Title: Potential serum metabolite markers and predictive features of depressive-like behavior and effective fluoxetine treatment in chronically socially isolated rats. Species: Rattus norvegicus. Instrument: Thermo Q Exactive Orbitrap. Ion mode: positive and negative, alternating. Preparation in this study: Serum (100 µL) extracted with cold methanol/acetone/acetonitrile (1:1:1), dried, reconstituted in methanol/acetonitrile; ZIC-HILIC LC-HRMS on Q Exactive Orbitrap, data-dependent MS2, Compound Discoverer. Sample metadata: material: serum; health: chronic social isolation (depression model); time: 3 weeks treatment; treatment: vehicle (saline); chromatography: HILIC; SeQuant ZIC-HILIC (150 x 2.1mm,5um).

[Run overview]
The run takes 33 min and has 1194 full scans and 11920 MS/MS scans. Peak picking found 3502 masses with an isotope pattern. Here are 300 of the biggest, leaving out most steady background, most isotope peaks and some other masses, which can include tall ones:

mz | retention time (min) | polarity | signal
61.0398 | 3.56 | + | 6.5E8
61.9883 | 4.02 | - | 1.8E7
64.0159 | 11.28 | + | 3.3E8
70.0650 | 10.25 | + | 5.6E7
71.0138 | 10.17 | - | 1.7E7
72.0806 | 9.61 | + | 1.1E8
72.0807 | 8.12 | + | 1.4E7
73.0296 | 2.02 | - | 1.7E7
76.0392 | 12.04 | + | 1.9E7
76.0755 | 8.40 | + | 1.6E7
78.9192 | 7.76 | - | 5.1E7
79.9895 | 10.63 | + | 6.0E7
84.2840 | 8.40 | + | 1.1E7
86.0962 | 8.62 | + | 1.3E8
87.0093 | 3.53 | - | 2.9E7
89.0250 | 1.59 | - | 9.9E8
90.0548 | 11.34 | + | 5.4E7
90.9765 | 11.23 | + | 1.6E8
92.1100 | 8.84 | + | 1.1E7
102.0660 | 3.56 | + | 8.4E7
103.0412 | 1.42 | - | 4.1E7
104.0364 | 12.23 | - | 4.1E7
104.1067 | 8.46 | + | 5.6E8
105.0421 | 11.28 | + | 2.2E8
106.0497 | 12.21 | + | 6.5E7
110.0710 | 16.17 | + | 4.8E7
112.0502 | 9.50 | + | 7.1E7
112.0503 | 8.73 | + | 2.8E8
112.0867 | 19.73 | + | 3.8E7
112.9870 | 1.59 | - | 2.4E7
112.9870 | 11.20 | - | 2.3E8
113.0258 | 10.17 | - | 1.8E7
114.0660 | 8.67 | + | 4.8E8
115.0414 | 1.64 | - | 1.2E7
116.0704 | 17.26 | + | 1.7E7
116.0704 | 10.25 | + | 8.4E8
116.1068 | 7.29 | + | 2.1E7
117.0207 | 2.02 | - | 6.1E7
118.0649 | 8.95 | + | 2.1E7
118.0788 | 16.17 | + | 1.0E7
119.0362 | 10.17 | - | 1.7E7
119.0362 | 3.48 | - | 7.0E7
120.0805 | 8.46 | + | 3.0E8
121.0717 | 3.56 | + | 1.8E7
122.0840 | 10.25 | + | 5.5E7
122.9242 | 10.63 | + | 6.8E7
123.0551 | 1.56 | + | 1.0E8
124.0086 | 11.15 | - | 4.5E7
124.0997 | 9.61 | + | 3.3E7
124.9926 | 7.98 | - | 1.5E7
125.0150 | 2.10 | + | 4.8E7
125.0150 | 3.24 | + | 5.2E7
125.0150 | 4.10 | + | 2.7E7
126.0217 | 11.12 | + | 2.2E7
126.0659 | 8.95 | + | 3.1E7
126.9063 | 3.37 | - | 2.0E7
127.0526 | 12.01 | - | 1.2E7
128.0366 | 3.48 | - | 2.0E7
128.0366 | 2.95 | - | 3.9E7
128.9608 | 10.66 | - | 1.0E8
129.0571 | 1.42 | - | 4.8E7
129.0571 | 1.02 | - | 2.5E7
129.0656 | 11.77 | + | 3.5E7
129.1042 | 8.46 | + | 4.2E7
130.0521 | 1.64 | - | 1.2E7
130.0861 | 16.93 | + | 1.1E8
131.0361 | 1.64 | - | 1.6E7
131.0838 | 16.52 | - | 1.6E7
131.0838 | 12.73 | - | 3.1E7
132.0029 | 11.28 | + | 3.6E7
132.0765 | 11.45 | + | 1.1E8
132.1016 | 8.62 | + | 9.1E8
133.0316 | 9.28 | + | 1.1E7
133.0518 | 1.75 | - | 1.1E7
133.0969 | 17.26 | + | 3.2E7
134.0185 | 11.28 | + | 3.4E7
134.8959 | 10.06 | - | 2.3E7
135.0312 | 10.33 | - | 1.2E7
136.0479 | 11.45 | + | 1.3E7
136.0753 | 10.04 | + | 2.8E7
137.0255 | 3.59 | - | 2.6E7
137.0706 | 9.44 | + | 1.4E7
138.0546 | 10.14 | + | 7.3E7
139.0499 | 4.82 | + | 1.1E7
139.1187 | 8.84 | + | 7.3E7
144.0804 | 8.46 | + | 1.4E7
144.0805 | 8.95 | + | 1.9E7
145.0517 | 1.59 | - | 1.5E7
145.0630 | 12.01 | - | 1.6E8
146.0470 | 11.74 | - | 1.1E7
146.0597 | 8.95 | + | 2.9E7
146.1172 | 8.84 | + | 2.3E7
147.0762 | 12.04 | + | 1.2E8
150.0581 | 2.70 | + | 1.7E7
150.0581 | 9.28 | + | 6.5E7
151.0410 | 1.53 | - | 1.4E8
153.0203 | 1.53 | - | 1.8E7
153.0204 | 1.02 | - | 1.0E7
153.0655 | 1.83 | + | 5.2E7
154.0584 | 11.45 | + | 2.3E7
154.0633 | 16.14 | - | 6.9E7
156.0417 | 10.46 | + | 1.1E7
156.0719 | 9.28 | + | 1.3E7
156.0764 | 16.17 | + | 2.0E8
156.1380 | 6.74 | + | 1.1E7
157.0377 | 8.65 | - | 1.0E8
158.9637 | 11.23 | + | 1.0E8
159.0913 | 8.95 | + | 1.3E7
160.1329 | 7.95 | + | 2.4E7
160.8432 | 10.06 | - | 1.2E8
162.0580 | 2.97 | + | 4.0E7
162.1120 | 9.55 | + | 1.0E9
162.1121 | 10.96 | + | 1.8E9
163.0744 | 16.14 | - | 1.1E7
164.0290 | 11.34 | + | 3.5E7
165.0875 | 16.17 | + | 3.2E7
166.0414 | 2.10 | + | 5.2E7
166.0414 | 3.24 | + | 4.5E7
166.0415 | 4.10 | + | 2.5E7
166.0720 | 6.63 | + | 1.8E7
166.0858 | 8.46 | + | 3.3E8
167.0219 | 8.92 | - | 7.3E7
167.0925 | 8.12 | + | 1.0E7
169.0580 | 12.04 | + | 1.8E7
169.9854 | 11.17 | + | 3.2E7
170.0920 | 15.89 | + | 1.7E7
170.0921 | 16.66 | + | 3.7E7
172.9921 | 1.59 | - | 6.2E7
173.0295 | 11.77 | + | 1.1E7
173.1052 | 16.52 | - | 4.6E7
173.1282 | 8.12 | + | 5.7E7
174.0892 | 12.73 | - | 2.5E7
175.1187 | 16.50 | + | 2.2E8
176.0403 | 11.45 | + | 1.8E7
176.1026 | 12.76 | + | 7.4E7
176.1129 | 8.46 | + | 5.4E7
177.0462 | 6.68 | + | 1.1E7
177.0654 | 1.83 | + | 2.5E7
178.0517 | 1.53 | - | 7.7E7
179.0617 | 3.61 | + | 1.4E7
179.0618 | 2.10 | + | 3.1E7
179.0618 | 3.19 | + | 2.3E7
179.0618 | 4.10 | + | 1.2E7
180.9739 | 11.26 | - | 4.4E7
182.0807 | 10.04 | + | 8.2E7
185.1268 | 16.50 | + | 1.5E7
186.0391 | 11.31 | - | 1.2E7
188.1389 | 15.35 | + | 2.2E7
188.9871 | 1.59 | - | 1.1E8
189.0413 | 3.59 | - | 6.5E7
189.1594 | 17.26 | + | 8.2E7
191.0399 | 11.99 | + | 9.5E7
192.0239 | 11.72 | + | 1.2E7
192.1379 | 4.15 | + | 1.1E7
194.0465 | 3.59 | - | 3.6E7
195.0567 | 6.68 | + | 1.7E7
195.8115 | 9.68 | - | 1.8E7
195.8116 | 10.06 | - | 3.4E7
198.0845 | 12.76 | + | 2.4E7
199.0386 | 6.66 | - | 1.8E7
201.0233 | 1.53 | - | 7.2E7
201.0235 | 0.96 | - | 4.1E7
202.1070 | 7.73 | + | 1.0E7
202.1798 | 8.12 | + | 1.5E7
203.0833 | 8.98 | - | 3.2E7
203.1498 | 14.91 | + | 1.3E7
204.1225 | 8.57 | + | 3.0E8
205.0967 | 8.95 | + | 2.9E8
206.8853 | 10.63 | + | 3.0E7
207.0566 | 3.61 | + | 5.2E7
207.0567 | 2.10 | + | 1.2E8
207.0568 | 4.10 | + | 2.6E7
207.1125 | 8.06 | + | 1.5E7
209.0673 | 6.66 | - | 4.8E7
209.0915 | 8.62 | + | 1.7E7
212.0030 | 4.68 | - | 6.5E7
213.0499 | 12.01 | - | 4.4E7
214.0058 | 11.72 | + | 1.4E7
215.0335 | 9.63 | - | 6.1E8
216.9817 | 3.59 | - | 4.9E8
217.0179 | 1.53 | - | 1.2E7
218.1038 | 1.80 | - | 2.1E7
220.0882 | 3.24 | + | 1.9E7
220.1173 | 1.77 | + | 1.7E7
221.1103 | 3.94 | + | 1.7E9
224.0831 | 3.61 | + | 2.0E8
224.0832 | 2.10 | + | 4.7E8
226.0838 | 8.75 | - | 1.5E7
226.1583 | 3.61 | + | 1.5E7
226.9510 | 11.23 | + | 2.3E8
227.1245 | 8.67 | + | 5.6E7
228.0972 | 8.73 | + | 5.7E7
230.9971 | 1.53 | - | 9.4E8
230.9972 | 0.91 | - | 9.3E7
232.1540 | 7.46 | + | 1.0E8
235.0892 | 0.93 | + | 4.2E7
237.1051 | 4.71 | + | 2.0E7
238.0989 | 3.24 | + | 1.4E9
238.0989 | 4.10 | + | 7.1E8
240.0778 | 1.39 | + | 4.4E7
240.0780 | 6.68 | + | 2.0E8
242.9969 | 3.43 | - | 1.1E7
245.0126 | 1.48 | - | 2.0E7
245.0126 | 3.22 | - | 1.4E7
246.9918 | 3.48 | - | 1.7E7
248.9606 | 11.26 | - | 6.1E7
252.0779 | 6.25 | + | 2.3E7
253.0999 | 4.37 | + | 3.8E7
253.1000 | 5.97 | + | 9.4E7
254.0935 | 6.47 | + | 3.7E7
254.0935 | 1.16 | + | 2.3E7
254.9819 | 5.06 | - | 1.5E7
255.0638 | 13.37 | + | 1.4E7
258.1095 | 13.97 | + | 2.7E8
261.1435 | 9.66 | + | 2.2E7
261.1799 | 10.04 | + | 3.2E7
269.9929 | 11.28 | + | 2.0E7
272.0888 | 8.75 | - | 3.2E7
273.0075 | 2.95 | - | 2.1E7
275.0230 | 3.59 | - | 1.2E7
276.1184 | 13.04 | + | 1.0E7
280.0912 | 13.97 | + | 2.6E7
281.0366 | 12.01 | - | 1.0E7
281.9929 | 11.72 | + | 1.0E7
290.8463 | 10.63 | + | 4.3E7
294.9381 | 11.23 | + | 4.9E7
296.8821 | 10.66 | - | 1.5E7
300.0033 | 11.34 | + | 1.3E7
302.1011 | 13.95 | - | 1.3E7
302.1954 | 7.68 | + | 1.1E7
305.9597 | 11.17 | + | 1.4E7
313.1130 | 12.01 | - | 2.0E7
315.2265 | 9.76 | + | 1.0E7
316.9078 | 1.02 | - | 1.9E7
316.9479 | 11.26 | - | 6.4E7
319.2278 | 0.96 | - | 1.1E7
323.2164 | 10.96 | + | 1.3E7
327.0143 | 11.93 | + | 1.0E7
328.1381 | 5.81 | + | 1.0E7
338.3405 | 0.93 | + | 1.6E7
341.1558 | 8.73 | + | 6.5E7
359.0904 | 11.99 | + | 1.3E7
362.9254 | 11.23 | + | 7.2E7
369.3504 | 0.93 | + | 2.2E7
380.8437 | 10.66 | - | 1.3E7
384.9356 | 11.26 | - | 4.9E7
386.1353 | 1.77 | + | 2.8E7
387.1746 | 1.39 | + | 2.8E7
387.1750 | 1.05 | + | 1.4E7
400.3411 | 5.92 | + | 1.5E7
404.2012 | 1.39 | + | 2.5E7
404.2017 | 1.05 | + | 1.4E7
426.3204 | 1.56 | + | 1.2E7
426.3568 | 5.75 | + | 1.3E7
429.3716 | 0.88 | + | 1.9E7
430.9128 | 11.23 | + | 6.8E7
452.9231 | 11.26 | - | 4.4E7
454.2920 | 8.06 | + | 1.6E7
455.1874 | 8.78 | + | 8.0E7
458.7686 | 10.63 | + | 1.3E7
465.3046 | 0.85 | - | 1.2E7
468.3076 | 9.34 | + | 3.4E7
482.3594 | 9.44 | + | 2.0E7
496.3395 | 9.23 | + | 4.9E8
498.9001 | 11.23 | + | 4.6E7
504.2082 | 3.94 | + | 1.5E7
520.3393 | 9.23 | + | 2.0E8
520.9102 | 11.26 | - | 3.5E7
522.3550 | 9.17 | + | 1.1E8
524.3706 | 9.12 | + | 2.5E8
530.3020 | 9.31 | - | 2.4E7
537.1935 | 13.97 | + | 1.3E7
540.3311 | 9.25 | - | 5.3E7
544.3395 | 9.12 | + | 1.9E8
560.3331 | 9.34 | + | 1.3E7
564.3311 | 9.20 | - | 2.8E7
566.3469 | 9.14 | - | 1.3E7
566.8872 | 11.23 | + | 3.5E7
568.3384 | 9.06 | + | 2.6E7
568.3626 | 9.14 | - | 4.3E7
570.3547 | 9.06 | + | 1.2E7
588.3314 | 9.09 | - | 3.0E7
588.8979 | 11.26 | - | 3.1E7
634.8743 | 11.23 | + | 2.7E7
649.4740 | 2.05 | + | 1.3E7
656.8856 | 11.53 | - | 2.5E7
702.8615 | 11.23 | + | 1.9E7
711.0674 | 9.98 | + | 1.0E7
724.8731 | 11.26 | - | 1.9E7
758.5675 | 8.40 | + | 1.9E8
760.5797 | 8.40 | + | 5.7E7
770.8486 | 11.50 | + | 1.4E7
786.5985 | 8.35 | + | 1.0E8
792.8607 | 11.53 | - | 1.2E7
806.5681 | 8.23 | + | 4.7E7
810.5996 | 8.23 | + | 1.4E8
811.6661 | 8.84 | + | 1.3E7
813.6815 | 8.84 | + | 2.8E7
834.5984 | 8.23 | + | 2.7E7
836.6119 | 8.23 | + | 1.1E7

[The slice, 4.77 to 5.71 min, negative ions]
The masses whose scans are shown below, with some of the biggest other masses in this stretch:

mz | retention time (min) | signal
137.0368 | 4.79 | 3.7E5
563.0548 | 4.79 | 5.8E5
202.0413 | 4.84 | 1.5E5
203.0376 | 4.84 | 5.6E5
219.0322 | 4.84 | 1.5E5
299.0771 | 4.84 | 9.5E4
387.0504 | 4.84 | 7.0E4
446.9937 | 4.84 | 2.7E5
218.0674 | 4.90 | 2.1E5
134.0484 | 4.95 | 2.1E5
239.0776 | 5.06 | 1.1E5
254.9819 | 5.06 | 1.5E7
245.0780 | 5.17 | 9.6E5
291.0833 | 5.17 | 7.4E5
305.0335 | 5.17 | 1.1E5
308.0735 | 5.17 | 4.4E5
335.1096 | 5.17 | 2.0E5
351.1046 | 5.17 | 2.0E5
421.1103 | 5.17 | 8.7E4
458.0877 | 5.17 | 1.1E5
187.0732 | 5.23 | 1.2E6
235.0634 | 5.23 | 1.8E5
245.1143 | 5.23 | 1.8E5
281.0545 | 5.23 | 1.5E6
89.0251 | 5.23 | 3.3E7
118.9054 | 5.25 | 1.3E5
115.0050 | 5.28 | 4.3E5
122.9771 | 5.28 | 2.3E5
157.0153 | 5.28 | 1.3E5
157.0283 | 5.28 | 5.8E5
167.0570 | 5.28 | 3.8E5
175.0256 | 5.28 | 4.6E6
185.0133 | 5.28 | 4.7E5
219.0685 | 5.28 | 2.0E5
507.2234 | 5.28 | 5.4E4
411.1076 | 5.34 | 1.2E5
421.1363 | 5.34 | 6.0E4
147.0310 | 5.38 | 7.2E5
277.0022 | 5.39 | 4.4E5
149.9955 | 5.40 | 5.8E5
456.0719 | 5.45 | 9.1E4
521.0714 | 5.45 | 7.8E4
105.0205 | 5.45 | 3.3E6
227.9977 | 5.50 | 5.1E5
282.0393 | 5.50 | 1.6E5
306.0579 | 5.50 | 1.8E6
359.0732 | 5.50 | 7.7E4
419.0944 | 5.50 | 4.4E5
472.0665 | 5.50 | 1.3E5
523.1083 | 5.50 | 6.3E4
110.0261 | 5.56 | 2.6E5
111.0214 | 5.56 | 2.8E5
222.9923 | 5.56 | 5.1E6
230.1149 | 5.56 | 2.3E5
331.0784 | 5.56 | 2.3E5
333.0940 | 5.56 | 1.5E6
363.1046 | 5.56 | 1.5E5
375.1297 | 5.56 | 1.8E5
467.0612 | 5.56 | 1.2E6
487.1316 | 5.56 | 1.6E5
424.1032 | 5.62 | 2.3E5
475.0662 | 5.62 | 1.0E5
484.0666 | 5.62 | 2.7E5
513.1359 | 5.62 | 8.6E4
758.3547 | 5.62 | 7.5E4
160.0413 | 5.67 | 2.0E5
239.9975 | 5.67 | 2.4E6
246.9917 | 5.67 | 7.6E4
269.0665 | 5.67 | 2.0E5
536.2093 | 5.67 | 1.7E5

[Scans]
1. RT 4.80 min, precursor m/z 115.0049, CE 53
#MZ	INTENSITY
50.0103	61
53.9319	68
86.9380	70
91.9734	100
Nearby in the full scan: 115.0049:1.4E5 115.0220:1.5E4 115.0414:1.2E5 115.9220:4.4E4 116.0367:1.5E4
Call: Reads as inorganic or metal-containing ion.

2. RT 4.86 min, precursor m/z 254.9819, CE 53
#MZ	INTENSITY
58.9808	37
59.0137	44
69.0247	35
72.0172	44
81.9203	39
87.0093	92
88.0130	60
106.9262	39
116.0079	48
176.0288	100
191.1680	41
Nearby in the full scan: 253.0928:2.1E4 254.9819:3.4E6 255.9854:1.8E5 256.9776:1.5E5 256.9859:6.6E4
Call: Ion formula probably C6H7O9S-. Some main peaks are unassigned, so the spectrum may be mixed.

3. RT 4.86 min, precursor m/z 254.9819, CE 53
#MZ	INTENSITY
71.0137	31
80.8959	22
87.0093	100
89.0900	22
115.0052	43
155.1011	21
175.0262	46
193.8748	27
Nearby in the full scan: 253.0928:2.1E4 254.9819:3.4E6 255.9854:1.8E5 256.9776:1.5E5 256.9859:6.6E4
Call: Likely formula C6H8O9S ([M-H]-, ion C6H7O9S-). This scan alone may not settle the call.
Assigned peaks: m/z 71.0137 C3H3O2-; m/z 87.0093 C3H3O3-; m/z 175.0262 C6H7O6- (loss of SO3)
Chance of each structure for C6H8O9S [M-H]-: ascorbic acid 2-sulfate, O=C1OC(C(O)CO)C(O)=C1OS(=O)(=O)O 0.25; Ascorbic acid 3-sulfate, O=C1OC(C(O)CO)C(OS(=O)(=O)O)=C1O 0.16; other 0.59

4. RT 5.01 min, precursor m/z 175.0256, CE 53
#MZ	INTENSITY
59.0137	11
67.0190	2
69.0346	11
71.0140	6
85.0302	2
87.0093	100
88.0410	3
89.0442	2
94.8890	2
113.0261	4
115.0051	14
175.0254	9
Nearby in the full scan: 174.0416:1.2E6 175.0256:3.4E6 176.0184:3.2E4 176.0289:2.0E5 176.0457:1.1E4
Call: Composition C6H7O6-; not identified further.
Assigned peaks: m/z 59.0137 C2H3O2-; m/z 69.0346 C4H5O-; m/z 71.0140 C3H3O2-; m/z 87.0093 C3H3O3- (loss of C3H4O3); m/z 175.0254 precursor

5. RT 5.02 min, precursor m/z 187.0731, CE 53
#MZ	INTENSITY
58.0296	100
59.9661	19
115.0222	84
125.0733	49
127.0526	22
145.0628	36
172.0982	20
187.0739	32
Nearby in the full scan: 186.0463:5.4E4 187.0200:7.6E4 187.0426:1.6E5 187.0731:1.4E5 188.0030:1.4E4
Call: Composition C7H11N2O4-; not identified further. Class: Carboxylic acids and derivatives.
Assigned peaks: m/z 58.0296 C2H4NO-; m/z 125.0733 C6H9N2O- (loss of CH2O3); m/z 127.0526 C5H7N2O2- (loss of C2H4O2); m/z 145.0628 C5H9N2O3- (loss of C2H2O); m/z 187.0739 precursor

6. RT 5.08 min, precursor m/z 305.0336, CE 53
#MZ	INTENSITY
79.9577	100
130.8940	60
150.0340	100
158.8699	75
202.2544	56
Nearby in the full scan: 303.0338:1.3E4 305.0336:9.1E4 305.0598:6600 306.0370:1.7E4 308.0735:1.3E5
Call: Reads as inorganic or metal-containing ion.

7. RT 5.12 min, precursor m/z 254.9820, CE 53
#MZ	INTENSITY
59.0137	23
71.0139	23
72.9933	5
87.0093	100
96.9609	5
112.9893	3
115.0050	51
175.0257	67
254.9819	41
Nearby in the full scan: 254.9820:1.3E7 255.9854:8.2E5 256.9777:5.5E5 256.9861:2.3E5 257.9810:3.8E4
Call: Likely formula C6H8O9S ([M-H]-, ion C6H7O9S-).
Assigned peaks: m/z 59.0137 C2H3O2-; m/z 71.0139 C3H3O2-; m/z 72.9933 C2HO3-; m/z 87.0093 C3H3O3-; m/z 96.9609 HO4S-; m/z 115.0050 C4H3O4-; m/z 175.0257 C6H7O6- (loss of SO3); m/z 254.9819 precursor
Chance of each structure for C6H8O9S [M-H]-: ascorbic acid 2-sulfate, O=C1OC(C(O)CO)C(O)=C1OS(=O)(=O)O 0.43; Ascorbic acid 3-sulfate, O=C1OC(C(O)CO)C(OS(=O)(=O)O)=C1O 0.20; other 0.37

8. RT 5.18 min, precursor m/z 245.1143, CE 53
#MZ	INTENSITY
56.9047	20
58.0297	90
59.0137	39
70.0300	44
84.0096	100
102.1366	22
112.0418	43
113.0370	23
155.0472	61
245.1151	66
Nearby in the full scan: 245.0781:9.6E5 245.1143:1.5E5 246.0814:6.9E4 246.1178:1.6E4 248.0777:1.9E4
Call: Not annotated. The spectrum may be mixed.

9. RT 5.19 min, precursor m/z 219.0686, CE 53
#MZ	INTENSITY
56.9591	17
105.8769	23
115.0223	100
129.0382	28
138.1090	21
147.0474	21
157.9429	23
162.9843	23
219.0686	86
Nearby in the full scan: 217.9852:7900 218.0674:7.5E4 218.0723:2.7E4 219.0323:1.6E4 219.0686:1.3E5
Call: Tentative formulas, best first: C9H15O4S- 0.24.

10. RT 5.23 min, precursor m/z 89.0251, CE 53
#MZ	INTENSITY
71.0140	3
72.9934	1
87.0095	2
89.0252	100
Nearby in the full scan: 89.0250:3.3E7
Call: Likely formula C3H6O3 ([M-H]-, ion C3H5O3-).
Assigned peaks: m/z 71.0140 C3H3O2- (loss of H2O); m/z 72.9934 C2HO3- (loss of CH4); m/z 89.0252 precursor
Chance of each structure for C3H6O3 [M-H]-: Lactic acid, CC(O)C(=O)O 0.12; 1,1-dihydroxypropan-2-one, CC(=O)C(O)O 0.08; Dihydroxyacetone, O=C(CO)CO 0.06; prop-2-ene-1,1,2-triol, C=C(O)C(O)O 0.05; 3,3-dihydroxypropanal, O=CCC(O)O 0.04; other 0.65

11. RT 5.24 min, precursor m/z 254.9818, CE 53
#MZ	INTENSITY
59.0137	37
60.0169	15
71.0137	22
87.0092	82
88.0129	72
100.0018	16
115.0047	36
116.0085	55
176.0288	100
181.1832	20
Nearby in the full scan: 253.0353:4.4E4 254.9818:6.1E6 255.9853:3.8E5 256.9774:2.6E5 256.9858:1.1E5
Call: Ion formula probably C6H7O9S-. Some main peaks are unassigned, so the spectrum may be mixed.

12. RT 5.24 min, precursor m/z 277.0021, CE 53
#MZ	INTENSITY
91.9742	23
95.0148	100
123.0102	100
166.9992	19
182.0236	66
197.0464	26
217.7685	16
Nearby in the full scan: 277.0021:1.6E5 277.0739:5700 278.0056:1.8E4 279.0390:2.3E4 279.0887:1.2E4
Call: Composition C9H9O8S-; not identified further. This ion alone may not settle the call.

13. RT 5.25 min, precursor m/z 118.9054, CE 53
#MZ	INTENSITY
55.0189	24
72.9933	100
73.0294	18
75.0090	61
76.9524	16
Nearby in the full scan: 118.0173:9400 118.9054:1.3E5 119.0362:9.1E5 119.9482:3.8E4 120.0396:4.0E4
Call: No confident match or formula. The spectrum may be mixed.

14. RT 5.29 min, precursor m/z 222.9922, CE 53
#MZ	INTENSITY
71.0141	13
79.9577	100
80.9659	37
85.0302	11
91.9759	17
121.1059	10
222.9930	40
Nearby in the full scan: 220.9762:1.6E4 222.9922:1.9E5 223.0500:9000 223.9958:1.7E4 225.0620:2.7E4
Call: Reads as inorganic or metal-containing ion.

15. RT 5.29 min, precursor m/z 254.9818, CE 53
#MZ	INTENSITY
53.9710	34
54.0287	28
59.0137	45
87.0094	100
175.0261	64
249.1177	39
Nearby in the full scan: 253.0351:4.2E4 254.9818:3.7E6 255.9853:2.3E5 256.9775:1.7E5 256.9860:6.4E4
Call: Likely formula C6H8O9S ([M-H]-, ion C6H7O9S-). This scan alone may not settle the call.
Assigned peaks: m/z 59.0137 C2H3O2-; m/z 87.0094 C3H3O3-; m/z 175.0261 C6H7O6- (loss of SO3)
Chance of each structure for C6H8O9S [M-H]-: ascorbic acid 2-sulfate, O=C1OC(C(O)CO)C(O)=C1OS(=O)(=O)O 0.38; Ascorbic acid 3-sulfate, O=C1OC(C(O)CO)C(OS(=O)(=O)O)=C1O 0.18; other 0.44

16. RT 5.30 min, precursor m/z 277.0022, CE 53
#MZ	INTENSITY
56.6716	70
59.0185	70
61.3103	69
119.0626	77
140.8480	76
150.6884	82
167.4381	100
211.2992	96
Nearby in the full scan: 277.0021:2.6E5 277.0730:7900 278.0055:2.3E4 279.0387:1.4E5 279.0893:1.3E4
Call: Ion formula probably C9H9O8S-. This scan alone may not settle the call. Some main peaks are unassigned, so the spectrum may be mixed.

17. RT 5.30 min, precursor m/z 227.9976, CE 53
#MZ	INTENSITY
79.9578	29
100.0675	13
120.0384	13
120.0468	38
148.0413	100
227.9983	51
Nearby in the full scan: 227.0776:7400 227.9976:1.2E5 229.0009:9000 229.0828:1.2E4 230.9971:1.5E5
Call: Likely formula C8H7NO5S ([M-H]-, ion C8H6NO5S-).
Assigned peaks: m/z 120.0468 C7H6NO-; m/z 148.0413 C8H6NO2- (loss of SO3); m/z 227.9983 precursor

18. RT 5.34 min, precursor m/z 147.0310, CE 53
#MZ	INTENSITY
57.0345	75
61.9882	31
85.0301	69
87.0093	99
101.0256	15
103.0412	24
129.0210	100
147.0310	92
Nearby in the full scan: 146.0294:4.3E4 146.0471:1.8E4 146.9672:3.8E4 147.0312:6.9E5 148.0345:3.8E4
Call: Composition C5H7O5-; not identified further.
Assigned peaks: m/z 57.0345 C3H5O- (loss of C2H2O4); m/z 85.0301 C4H5O2- (loss of CH2O3); m/z 87.0093 C3H3O3- (loss of C2H4O2); m/z 101.0256 C4H5O3- (loss of CH2O2); m/z 103.0412 C4H7O3- (loss of CO2); m/z 147.0310 precursor

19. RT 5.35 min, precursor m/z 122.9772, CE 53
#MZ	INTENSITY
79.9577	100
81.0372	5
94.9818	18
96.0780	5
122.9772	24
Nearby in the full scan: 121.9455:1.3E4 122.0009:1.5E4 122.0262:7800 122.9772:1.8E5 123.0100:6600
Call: Reads as inorganic or metal-containing ion.

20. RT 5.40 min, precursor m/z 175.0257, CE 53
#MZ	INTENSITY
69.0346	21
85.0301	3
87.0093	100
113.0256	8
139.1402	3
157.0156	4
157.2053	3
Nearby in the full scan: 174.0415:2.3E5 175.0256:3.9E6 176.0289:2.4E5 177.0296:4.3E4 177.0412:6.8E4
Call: Possibly a dimer of the ion at 87.0093.

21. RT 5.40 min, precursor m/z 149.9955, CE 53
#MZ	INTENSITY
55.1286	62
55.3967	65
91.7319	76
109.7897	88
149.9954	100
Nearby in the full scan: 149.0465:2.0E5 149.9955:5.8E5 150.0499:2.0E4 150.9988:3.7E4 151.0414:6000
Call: Reads as inorganic or metal-containing ion. This scan alone may not settle the call.

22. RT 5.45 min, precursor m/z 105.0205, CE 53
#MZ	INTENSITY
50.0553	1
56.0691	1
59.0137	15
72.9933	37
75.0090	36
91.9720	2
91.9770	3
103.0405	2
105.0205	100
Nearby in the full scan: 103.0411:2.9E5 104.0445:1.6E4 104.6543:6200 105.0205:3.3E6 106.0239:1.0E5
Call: No annotation.

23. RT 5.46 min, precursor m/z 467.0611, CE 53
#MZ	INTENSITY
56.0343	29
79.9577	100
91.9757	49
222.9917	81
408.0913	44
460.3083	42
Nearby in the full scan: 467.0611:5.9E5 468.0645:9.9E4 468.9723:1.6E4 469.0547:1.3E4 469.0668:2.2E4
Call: Reads as inorganic or metal-containing ion. This scan alone may not settle the call.

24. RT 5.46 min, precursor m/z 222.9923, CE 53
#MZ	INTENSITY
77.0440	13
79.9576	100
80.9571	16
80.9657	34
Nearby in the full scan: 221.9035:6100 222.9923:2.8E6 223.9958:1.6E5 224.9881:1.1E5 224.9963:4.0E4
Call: Ion formula probably C6H7O7S-. This scan alone may not settle the call.
Assigned peaks: m/z 80.9657 HO3S-

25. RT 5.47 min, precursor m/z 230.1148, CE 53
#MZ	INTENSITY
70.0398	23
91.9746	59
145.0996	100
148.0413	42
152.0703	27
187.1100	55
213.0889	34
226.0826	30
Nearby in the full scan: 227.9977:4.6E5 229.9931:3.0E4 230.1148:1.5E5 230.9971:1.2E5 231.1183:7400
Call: Tentatively N-acetylhomocitrulline, CC(=O)NC(CCCCNC(N)=O)C(=O)O (C9H17N3O4, [M-H]-). Class: Carboxylic acids and derivatives.
Assigned peaks: m/z 145.0996 C6H13N2O2- (loss of C3H3NO2); m/z 148.0413 C8H6NO2-; m/z 187.1100 C8H15N2O3- (loss of HNCO); m/z 213.0889 C9H13N2O4- (loss of NH3)
Chance of each structure for C9H17N3O4 [M-H]-: N-acetylhomocitrulline, CC(=O)NC(CCCCNC(N)=O)C(=O)O 0.66; other 0.34

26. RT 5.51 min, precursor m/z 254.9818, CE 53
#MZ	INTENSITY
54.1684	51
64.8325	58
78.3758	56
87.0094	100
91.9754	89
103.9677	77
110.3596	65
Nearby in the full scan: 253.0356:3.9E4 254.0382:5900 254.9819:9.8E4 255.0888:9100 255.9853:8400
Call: Composition C6H7O9S-; not identified further. This scan alone may not settle the call. Some main peaks are unassigned, so the spectrum may be mixed.

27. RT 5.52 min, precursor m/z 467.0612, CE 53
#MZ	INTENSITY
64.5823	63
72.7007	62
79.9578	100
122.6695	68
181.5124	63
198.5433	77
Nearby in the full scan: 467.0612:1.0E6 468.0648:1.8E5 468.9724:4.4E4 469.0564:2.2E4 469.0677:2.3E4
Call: Reads as inorganic or metal-containing ion. This scan alone may not settle the call.

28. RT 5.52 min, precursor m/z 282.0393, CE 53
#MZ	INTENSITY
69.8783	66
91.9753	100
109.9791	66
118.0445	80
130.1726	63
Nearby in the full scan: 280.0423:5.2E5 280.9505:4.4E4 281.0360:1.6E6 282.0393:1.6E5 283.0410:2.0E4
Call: Reads as inorganic or metal-containing ion.

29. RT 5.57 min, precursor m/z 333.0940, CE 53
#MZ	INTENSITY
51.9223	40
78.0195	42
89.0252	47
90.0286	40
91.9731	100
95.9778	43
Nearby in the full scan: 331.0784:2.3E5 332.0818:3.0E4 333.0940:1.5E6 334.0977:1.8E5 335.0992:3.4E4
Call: Composition C12H17N2O9-; not identified further. This scan alone may not settle the call. Some main peaks are unassigned, so the spectrum may be mixed.

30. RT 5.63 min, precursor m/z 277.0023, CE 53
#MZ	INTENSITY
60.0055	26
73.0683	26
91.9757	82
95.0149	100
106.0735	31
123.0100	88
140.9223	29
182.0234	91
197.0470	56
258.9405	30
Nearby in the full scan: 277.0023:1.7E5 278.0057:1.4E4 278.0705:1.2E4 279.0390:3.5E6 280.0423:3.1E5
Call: Composition C9H9O8S-; not identified further. Class: Benzene and substituted derivatives.
Assigned peaks: m/z 95.0149 C5H3O2-; m/z 182.0234 C8H6O5-•; m/z 197.0470 C9H9O5- (loss of SO3)

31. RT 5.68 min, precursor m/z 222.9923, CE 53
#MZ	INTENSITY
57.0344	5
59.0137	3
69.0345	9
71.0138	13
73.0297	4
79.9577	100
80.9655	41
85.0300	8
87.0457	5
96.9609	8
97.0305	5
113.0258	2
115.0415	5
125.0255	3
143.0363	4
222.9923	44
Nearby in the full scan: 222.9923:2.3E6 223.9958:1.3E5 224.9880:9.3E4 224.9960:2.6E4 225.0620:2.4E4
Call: Likely formula C6H8O7S ([M-H]-, ion C6H7O7S-).
Assigned peaks: m/z 57.0344 C3H5O-; m/z 69.0345 C4H5O-; m/z 71.0138 C3H3O2-; m/z 73.0297 C3H5O2-; m/z 80.9655 HO3S-; m/z 85.0300 C4H5O2-; m/z 87.0457 C4H7O2-; m/z 96.9609 HO4S-; m/z 97.0305 C5H5O2-; m/z 143.0363 C6H7O4- (loss of SO3); m/z 222.9923 precursor

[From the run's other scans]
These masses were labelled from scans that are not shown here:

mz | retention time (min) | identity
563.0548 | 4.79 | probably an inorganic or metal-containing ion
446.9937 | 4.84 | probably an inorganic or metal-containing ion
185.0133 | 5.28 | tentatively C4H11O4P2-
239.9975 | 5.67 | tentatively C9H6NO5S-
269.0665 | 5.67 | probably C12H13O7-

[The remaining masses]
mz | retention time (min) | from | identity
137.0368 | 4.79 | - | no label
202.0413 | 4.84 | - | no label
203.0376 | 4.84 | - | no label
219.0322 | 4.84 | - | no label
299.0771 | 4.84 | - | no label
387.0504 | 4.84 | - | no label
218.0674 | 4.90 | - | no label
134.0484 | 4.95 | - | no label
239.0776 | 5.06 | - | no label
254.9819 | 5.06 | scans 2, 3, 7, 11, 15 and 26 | probably C6H8O9S [M-H]-
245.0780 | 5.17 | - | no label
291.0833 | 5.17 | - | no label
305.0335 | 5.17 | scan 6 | probably an inorganic or metal-containing ion
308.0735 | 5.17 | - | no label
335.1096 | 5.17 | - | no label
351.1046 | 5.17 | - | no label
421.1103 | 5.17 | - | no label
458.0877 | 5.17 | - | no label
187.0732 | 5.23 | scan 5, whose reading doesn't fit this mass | no label
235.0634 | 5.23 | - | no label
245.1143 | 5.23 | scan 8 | no label
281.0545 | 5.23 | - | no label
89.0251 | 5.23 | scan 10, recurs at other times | probably C3H6O3 [M-H]- (perhaps background, or a peak's tail)
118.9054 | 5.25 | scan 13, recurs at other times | no label (perhaps background, or a peak's tail)
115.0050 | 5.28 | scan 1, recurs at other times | probably an inorganic or metal-containing ion (perhaps background, or a peak's tail)
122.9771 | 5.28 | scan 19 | probably an inorganic or metal-containing ion
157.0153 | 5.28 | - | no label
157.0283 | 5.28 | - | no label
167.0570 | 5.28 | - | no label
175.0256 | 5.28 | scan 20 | no label
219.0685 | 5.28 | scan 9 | no label
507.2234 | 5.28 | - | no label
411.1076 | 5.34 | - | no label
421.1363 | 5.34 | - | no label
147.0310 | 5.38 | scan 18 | C5H7O5-
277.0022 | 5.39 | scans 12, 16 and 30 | probably C9H9O8S-
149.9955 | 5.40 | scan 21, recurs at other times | probably an inorganic or metal-containing ion (perhaps background, or a peak's tail)
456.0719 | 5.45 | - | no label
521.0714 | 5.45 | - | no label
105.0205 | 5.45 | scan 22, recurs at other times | no label (perhaps background, or a peak's tail)
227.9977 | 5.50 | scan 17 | probably C8H7NO5S [M-H]-
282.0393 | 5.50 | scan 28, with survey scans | probably an isotope peak of 279.0389
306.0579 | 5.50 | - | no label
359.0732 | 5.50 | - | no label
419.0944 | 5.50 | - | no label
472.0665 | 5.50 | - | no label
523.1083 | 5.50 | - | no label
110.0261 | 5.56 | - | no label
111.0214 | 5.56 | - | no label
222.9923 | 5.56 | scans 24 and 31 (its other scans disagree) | probably C6H8O7S [M-H]-
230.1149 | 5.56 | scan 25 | tentatively N-acetylhomocitrulline, C9H17N3O4 [M-H]-
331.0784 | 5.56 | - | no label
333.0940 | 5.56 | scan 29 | probably C12H17N2O9- (the spectrum may be mixed)
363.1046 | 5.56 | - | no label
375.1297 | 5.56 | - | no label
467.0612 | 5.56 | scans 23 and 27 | probably an inorganic or metal-containing ion
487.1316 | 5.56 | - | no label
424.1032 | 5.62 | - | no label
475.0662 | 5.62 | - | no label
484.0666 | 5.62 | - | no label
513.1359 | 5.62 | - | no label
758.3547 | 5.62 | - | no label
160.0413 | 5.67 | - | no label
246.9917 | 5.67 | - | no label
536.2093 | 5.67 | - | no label